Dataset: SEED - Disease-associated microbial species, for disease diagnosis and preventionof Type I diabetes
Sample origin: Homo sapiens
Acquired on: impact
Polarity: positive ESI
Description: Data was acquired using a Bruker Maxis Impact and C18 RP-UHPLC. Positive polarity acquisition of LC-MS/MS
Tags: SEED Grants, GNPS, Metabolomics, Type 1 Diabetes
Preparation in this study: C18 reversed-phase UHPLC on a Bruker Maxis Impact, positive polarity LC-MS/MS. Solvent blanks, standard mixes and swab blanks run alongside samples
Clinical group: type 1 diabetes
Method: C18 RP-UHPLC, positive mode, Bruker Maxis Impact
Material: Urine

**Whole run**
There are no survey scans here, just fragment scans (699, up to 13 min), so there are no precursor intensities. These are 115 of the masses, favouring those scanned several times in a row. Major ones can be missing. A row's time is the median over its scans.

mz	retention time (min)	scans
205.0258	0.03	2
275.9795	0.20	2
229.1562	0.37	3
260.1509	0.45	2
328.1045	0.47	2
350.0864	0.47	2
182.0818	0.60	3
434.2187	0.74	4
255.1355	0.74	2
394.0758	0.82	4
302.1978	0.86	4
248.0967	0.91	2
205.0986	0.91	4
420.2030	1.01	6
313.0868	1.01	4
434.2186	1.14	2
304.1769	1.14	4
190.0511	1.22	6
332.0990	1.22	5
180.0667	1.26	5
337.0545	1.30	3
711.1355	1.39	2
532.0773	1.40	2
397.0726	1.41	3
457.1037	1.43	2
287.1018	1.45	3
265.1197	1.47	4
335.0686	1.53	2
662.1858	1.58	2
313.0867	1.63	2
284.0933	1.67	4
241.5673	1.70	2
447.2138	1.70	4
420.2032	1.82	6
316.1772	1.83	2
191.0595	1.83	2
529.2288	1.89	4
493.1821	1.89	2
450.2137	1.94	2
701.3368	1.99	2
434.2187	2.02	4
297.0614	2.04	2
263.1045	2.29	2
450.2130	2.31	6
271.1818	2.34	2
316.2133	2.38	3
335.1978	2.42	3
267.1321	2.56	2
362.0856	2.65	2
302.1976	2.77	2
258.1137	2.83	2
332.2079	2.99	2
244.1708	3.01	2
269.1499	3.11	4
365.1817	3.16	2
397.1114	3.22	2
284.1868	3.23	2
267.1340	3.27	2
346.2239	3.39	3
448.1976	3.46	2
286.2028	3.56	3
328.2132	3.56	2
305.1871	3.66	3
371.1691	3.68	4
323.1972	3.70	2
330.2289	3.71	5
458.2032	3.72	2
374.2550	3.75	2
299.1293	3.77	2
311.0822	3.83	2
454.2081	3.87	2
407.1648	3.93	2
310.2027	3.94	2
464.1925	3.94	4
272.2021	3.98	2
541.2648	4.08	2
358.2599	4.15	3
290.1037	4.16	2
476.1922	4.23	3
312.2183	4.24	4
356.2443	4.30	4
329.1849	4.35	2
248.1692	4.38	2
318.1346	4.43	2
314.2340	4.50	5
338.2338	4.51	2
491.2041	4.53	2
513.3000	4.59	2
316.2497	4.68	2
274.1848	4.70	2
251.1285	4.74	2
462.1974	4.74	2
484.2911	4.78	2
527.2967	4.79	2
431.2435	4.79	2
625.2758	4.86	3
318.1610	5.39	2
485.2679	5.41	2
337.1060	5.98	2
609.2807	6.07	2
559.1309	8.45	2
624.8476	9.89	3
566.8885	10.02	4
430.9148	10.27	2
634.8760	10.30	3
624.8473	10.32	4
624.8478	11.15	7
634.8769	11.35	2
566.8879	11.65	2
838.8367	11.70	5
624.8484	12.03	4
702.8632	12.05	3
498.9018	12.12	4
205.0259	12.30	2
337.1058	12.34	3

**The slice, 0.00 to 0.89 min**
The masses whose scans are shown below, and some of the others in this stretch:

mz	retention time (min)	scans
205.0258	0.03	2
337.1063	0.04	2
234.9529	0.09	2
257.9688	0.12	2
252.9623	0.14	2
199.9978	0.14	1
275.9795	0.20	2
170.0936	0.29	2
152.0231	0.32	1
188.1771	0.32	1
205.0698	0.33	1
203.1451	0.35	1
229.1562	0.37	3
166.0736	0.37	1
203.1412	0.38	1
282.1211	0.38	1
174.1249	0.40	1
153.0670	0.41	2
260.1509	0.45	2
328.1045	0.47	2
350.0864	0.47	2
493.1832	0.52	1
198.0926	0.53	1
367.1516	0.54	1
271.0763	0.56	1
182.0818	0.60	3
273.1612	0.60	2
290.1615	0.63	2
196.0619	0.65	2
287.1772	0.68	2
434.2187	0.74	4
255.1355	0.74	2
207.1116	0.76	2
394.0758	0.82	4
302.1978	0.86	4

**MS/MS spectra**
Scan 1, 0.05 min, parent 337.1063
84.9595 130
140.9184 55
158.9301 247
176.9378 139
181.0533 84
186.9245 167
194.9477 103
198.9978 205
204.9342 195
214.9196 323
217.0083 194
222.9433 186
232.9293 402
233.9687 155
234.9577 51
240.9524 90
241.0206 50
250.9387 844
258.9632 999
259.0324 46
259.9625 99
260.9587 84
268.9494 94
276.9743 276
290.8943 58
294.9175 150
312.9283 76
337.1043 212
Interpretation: Tentative composition C18H18NaO5+. Another ion of the same compound would help confirm this. Much of the strong signal is not assigned to this ion.

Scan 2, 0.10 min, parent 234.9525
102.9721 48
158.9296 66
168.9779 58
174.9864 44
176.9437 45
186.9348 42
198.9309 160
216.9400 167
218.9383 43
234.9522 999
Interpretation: Likely inorganic or metal-containing ion. Confidence 0.80.

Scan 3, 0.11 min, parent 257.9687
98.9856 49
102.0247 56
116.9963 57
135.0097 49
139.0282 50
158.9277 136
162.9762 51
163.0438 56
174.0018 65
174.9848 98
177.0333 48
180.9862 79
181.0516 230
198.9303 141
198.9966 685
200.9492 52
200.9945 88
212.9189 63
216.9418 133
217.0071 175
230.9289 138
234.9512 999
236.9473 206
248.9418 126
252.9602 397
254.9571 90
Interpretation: Likely inorganic or metal-containing ion. Confidence 0.80.

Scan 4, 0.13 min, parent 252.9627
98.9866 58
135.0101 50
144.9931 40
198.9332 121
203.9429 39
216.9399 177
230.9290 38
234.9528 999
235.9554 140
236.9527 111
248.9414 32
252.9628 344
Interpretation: Likely inorganic or metal-containing ion. Confidence 0.80.

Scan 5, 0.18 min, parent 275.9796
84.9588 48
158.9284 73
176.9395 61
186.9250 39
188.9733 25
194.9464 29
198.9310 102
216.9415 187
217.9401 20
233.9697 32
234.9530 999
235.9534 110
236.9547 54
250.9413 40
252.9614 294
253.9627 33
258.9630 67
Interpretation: Likely inorganic or metal-containing ion. Confidence 0.80.

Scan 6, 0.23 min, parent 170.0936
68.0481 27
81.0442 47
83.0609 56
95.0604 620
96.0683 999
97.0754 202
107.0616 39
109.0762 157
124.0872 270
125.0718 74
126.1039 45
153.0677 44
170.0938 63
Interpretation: Likely 3-methylhistidine, Cn1cncc1CC(N)C(=O)O (C7H11N3O2, [M+H]+). Confidence 0.75. Likely class: Carboxylic acids and derivatives.
Peaks: 81.0442 C4H5N2+ from *c1cncn1C; 83.0609 C4H7N2+ from *c1cncn1C; 95.0604 C5H7N2+ from *Cc1cncn1C; 97.0754 C5H9N2+ from *Cc1cncn1C; 109.0762 C6H9N2+ loss of CH3NO2; 124.0872 C6H10N3+ loss of CH2O2; 125.0718 C6H9N2O+ loss of CH3NO; 126.1039 C6H12N3+ loss of CO2; 170.0938 precursor
Candidates for C7H11N3O2 [M+H]+, with the chance of each: 3-methylhistidine, Cn1cncc1CC(N)C(=O)O (75%); 1-Methyl-L-histidine, Cn1cnc(CC(N)C(=O)O)c1 (5%); other (20%)

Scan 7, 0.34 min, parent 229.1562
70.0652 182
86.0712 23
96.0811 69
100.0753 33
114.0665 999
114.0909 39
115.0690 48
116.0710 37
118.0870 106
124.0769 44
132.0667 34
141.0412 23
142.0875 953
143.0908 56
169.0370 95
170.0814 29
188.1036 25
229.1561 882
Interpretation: The ion is C11H21N2O3+. This scan alone may not settle the call. Confidence 0.97.
Peaks: 70.0652 C4H8N+; 96.0811 C6H10N+; 118.0870 C5H12NO2+; 124.0769 C7H10NO+; 142.0875 C7H12NO2+ loss of C4H9NO; 229.1561 precursor

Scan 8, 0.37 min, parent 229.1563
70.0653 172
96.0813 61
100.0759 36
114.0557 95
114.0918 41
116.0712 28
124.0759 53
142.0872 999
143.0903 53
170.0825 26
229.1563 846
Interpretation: [M]+ of C11H21N2O3; best candidate, uncertain: Tmap, CC(C(=O)N1CCCC1C(=O)[O-])[N+](C)(C)C. Confidence 0.68.
Peaks: 70.0653 C4H8N+; 96.0813 C6H10N+; 114.0557 C5H8NO2+; 114.0918 C6H12NO+; 124.0759 C7H10NO+; 142.0872 C7H12NO2+ loss of C4H9NO; 229.1563 precursor
Candidates, with the chance of each: Tmap, CC(C(=O)N1CCCC1C(=O)[O-])[N+](C)(C)C as [M]+ (68%); C[N+](C)(C)CCC(=O)N1CCCC1C(=O)O as [M]+ (in silico) (3%); other (29%)

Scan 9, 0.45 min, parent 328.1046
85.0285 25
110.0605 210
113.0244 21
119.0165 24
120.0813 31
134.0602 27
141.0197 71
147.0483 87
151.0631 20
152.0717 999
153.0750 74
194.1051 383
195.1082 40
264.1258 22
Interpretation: Likely Acetaminophen glucuronide, CC(=O)Nc1ccc(OC2OC(C(=O)O)C(O)C(O)C2O)cc1 or a close isomer (C14H17NO8, [M+H]+). Confidence 0.72. Likely class: Organooxygen compounds.
Peaks: 110.0605 C6H8NO+; 141.0197 C6H5O4+; 152.0717 C8H10NO2+

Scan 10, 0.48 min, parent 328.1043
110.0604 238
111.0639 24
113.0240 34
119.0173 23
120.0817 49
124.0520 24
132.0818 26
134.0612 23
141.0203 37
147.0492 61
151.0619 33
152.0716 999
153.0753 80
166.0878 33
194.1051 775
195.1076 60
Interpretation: Likely Acetaminophen glucuronide, CC(=O)Nc1ccc(OC2OC(C(=O)O)C(O)C(O)C2O)cc1 or a close isomer (C14H17NO8, [M+H]+). Confidence 0.72. Likely class: Organooxygen compounds.
Peaks: 110.0604 C6H8NO+; 120.0817 C8H10N+; 152.0716 C8H10NO2+

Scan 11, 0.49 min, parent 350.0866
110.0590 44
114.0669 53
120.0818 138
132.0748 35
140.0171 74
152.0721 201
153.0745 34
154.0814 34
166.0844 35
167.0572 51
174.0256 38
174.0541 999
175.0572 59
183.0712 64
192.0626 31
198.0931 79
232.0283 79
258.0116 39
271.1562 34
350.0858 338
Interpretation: Elutes with scan 9, and together they fit one molecule, C14H17NO8, as [M+H]+ there and [M+Na]+ here. Tentatively Acetaminophen glucuronide, CC(=O)Nc1ccc(OC2OC(C(=O)O)C(O)C(O)C2O)cc1 or a related isomer (C14H17NO8, [M+Na]+). Another ion of the same compound would help confirm this. Confidence 0.67.
Peaks: 110.0590 C4H9NNaO+; 120.0818 C8H10N+; 152.0721 C8H10NO2+; 174.0541 C8H9NNaO2+; 198.0931 C13H12NO+; 350.0858 precursor

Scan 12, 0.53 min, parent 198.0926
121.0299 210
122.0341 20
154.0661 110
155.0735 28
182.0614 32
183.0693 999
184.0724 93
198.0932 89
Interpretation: Likely formula C13H11NO ([M+H]+, ion C13H12NO+). Confidence 0.70.
Peaks: 154.0661 C11H8N+ loss of C2H4O; 183.0693 C12H9NO+•; 198.0932 precursor

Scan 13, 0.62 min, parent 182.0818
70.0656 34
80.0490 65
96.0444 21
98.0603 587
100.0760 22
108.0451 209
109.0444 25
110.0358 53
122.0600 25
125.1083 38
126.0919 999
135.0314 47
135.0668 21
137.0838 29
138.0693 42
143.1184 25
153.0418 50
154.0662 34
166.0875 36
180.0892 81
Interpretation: Likely formula C9H11NO3 ([M+H]+, ion C9H12NO3+). Confidence 0.91.
Peaks: 80.0490 C5H6N+; 98.0603 C5H8NO+ loss of C4H4O2; 108.0451 C6H6NO+ loss of C3H6O2; 126.0919 C7H12NO+ loss of C2O2

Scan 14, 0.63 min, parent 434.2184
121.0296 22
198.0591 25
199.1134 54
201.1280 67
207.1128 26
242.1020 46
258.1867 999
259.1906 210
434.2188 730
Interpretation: Tentatively dextrorphan O-glucuronide, CN1CCC23CCCCC2C1Cc1ccc(OC2OC(C(=O)O)C(O)C(O)C2O)cc13 or a related isomer (C23H31NO7, [M+H]+). Confidence 0.52. Likely class: Morphinans.
Peaks: 199.1134 C14H15O+; 201.1280 C14H17O+; 242.1020 C11H16NO5+; 258.1867 C17H24NO+; 434.2188 precursor
Candidates for C23H31NO7 [M+H]+, with the chance of each: dextrorphan O-glucuronide, CN1CCC23CCCCC2C1Cc1ccc(OC2OC(C(=O)O)C(O)C(O)C2O)cc13 (39%); C[N+]1(C2OC(C(=O)[O-])C(O)C(O)C2O)CCC23CCCCC2C1Cc1ccc(O)cc13 (in silico) (3%); other (58%)

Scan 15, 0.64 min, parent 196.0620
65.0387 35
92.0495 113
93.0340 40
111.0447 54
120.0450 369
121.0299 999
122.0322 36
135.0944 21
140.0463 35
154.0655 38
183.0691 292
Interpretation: Likely formula C9H9NO4 ([M+H]+, ion C9H10NO4+). Confidence 0.97. Likely class: Benzene and substituted derivatives.
Peaks: 92.0495 C6H6N+; 93.0340 C6H5O+; 111.0447 C6H7O2+ loss of C3H3NO2; 120.0450 C7H6NO+ loss of C2H4O3; 121.0299 C7H5O2+ loss of C2H5NO2
Candidates for C9H9NO4 [M+H]+, with the chance of each: Salicyluric acid, O=C(O)CNC(=O)c1ccccc1O (9%); 4-Hydroxyhippuric acid, O=C(O)CNC(=O)c1ccc(O)cc1 (5%); m-Hydroxyhippuric acid, O=C(O)CNC(=O)c1cccc(O)c1 (4%); other (82%)

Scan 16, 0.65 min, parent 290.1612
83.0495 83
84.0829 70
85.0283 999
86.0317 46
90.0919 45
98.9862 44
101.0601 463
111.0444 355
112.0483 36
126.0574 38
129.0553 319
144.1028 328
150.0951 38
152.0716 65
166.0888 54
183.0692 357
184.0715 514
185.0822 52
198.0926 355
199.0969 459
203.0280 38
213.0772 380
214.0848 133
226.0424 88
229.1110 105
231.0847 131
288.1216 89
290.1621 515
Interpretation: Fragments are those of a acylcarnitine. Mass fits CAR 6:1;O2, C13H23NO6, as [M+H]+.
Peaks: 83.0495 C5H7O+; 85.0283 C4H5O2+; 90.0919 C4H12NO+; 101.0601 C5H9O2+; 111.0444 C6H7O2+; 129.0553 C6H9O3+; 144.1028 C7H14NO2+; 152.0716 C8H10NO2+; 185.0822 C9H13O4+; 199.0969 C10H15O4+ loss of C3H9NO2; 213.0772 C10H13O5+; 214.0848 C10H14O5+•; 290.1621 precursor

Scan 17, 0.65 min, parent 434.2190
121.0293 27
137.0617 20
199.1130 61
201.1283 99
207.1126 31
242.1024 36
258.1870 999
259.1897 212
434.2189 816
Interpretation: Tentatively dextrorphan O-glucuronide, CN1CCC23CCCCC2C1Cc1ccc(OC2OC(C(=O)O)C(O)C(O)C2O)cc13 or a related isomer (C23H31NO7, [M+H]+). Confidence 0.52. Likely class: Morphinans.
Peaks: 199.1130 C14H15O+; 201.1283 C14H17O+; 258.1870 C17H24NO+; 434.2189 precursor
Candidates for C23H31NO7 [M+H]+, with the chance of each: dextrorphan O-glucuronide, CN1CCC23CCCCC2C1Cc1ccc(OC2OC(C(=O)O)C(O)C(O)C2O)cc13 (39%); C[N+]1(C2OC(C(=O)[O-])C(O)C(O)C2O)CCC23CCCCC2C1Cc1ccc(O)cc13 (in silico) (3%); other (58%)

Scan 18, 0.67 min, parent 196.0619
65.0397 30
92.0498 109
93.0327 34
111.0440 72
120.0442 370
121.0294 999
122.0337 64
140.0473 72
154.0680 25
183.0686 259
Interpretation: Likely formula C9H9NO4 ([M+H]+, ion C9H10NO4+). Confidence 0.97. Likely class: Benzene and substituted derivatives.
Peaks: 92.0498 C6H6N+; 111.0440 C6H7O2+ loss of C3H3NO2; 120.0442 C7H6NO+ loss of C2H4O3; 121.0294 C7H5O2+ loss of C2H5NO2
Candidates for C9H9NO4 [M+H]+, with the chance of each: Salicyluric acid, O=C(O)CNC(=O)c1ccccc1O (9%); 4-Hydroxyhippuric acid, O=C(O)CNC(=O)c1ccc(O)cc1 (5%); m-Hydroxyhippuric acid, O=C(O)CNC(=O)c1cccc(O)c1 (4%); other (82%)

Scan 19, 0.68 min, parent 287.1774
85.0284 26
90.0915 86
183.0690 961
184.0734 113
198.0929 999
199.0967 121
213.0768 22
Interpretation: Likely formula C17H22N2O2 ([M+H]+, ion C17H23N2O2+). Confidence 0.95.
Peaks: 90.0915 C4H12NO+; 183.0690 C12H9NO+•; 198.0929 C13H12NO+ loss of C4H11NO
Candidates for C17H22N2O2 [M+H]+, with the chance of each: 4-[1-[2-(dimethylamino)ethoxy]-1-pyridin-2-ylethyl]phenol, CN(C)CCOC(C)(c1ccc(O)cc1)c1ccccn1 (9%); CN(C)CCOC(C)(c1cccc(O)c1)c1ccccn1 (in silico) (4%); other (87%)

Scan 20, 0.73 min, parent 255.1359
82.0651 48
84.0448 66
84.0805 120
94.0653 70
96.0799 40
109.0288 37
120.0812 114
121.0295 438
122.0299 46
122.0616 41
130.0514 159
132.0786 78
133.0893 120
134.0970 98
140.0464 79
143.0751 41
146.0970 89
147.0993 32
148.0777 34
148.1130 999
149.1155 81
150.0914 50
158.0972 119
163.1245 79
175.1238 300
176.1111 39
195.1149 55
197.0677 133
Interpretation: Likely formula C12H18N2O4 ([M+H]+, ion C12H19N2O4+). Confidence 0.87.
Peaks: 82.0651 C5H8N+; 84.0448 C4H6NO+; 84.0805 C5H10N+; 94.0653 C6H8N+; 120.0812 C8H10N+; 121.0295 C7H5O2+; 122.0616 C7H8NO+; 130.0514 C5H8NO3+; 133.0893 C9H11N+•; 134.0970 C9H12N+; 146.0970 C10H12N+; 148.1130 C10H14N+; 150.0914 C9H12NO+; 158.0972 C11H12N+; 163.1245 C10H15N2+ loss of C2H4O4; 175.1238 C11H15N2+ loss of CH4O4; 195.1149 C10H15N2O2+ loss of C2H4O2

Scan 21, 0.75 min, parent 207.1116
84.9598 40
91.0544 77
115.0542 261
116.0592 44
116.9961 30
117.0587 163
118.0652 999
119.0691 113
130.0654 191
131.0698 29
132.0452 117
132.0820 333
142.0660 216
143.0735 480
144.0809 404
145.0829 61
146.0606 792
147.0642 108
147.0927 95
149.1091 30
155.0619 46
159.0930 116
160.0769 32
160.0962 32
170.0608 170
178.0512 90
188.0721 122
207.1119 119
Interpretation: The ion is C9H16N2NaO2+. Another ion of the same compound would help confirm this. Much of the strong signal is not assigned to this ion.

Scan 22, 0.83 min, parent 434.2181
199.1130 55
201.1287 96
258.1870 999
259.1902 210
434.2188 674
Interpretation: Tentatively dextrorphan O-glucuronide, CN1CCC23CCCCC2C1Cc1ccc(OC2OC(C(=O)O)C(O)C(O)C2O)cc13 or a related isomer (C23H31NO7, [M+H]+). Confidence 0.52. Likely class: Morphinans.
Peaks: 199.1130 C14H15O+; 201.1287 C14H17O+; 258.1870 C17H24NO+; 434.2188 precursor
Candidates for C23H31NO7 [M+H]+, with the chance of each: dextrorphan O-glucuronide, CN1CCC23CCCCC2C1Cc1ccc(OC2OC(C(=O)O)C(O)C(O)C2O)cc13 (40%); C[N+]1(C2OC(C(=O)[O-])C(O)C(O)C2O)CCC23CCCCC2C1Cc1ccc(O)cc13 (in silico) (3%); other (57%)

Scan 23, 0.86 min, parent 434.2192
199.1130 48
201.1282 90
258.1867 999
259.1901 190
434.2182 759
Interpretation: Tentatively dextrorphan O-glucuronide, CN1CCC23CCCCC2C1Cc1ccc(OC2OC(C(=O)O)C(O)C(O)C2O)cc13 or a related isomer (C23H31NO7, [M+H]+). Confidence 0.52. Likely class: Morphinans.
Peaks: 199.1130 C14H15O+; 201.1282 C14H17O+; 258.1867 C17H24NO+; 434.2182 precursor
Candidates for C23H31NO7 [M+H]+, with the chance of each: dextrorphan O-glucuronide, CN1CCC23CCCCC2C1Cc1ccc(OC2OC(C(=O)O)C(O)C(O)C2O)cc13 (40%); C[N+]1(C2OC(C(=O)[O-])C(O)C(O)C2O)CCC23CCCCC2C1Cc1ccc(O)cc13 (in silico) (3%); other (57%)

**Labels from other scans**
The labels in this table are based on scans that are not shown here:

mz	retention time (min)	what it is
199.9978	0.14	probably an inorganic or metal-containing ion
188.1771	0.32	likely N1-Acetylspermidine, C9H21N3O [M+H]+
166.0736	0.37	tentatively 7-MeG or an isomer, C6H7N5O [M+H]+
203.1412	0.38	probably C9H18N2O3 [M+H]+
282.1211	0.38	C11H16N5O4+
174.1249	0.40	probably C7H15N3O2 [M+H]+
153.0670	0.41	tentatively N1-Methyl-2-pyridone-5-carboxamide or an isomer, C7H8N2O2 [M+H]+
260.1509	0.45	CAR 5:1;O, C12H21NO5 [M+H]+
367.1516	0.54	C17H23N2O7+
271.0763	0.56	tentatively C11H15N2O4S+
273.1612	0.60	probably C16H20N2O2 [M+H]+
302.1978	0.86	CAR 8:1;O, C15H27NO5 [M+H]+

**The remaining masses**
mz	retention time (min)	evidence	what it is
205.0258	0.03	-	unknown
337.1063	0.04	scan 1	tentatively C18H18NaO5+ (the spectrum may be mixed)
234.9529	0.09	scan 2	probably an inorganic or metal-containing ion
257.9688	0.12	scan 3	probably an inorganic or metal-containing ion
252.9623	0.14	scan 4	probably an inorganic or metal-containing ion
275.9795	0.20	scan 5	probably an inorganic or metal-containing ion
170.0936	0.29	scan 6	likely 3-methylhistidine, C7H11N3O2 [M+H]+
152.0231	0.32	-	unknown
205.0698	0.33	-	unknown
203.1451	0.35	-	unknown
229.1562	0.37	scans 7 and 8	tentatively Tmap, C11H21N2O3 [M]+
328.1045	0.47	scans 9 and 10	likely Acetaminophen glucuronide or an isomer, C14H17NO8 [M+H]+
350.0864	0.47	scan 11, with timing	probably [M+Na]+ of the molecule that gives 328.1045 (likely Acetaminophen glucuronide or an isomer)
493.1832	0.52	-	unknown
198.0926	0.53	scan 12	probably C13H11NO [M+H]+
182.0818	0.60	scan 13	probably C9H11NO3 [M+H]+
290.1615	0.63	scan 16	CAR 6:1;O2, C13H23NO6 [M+H]+
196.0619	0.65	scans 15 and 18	probably C9H9NO4 [M+H]+
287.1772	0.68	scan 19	probably C17H22N2O2 [M+H]+
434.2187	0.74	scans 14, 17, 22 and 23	tentatively dextrorphan O-glucuronide or an isomer, C23H31NO7 [M+H]+
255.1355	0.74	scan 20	probably C12H18N2O4 [M+H]+
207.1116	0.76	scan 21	probably C9H16N2NaO2+ (the spectrum may be mixed)
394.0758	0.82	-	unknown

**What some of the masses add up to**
- At 0.47 min, 2 masses probably come from one molecule, likely Acetaminophen glucuronide or an isomer (C14H17NO8): 328.1045 [M+H]+ and 350.0864 [M+Na]+.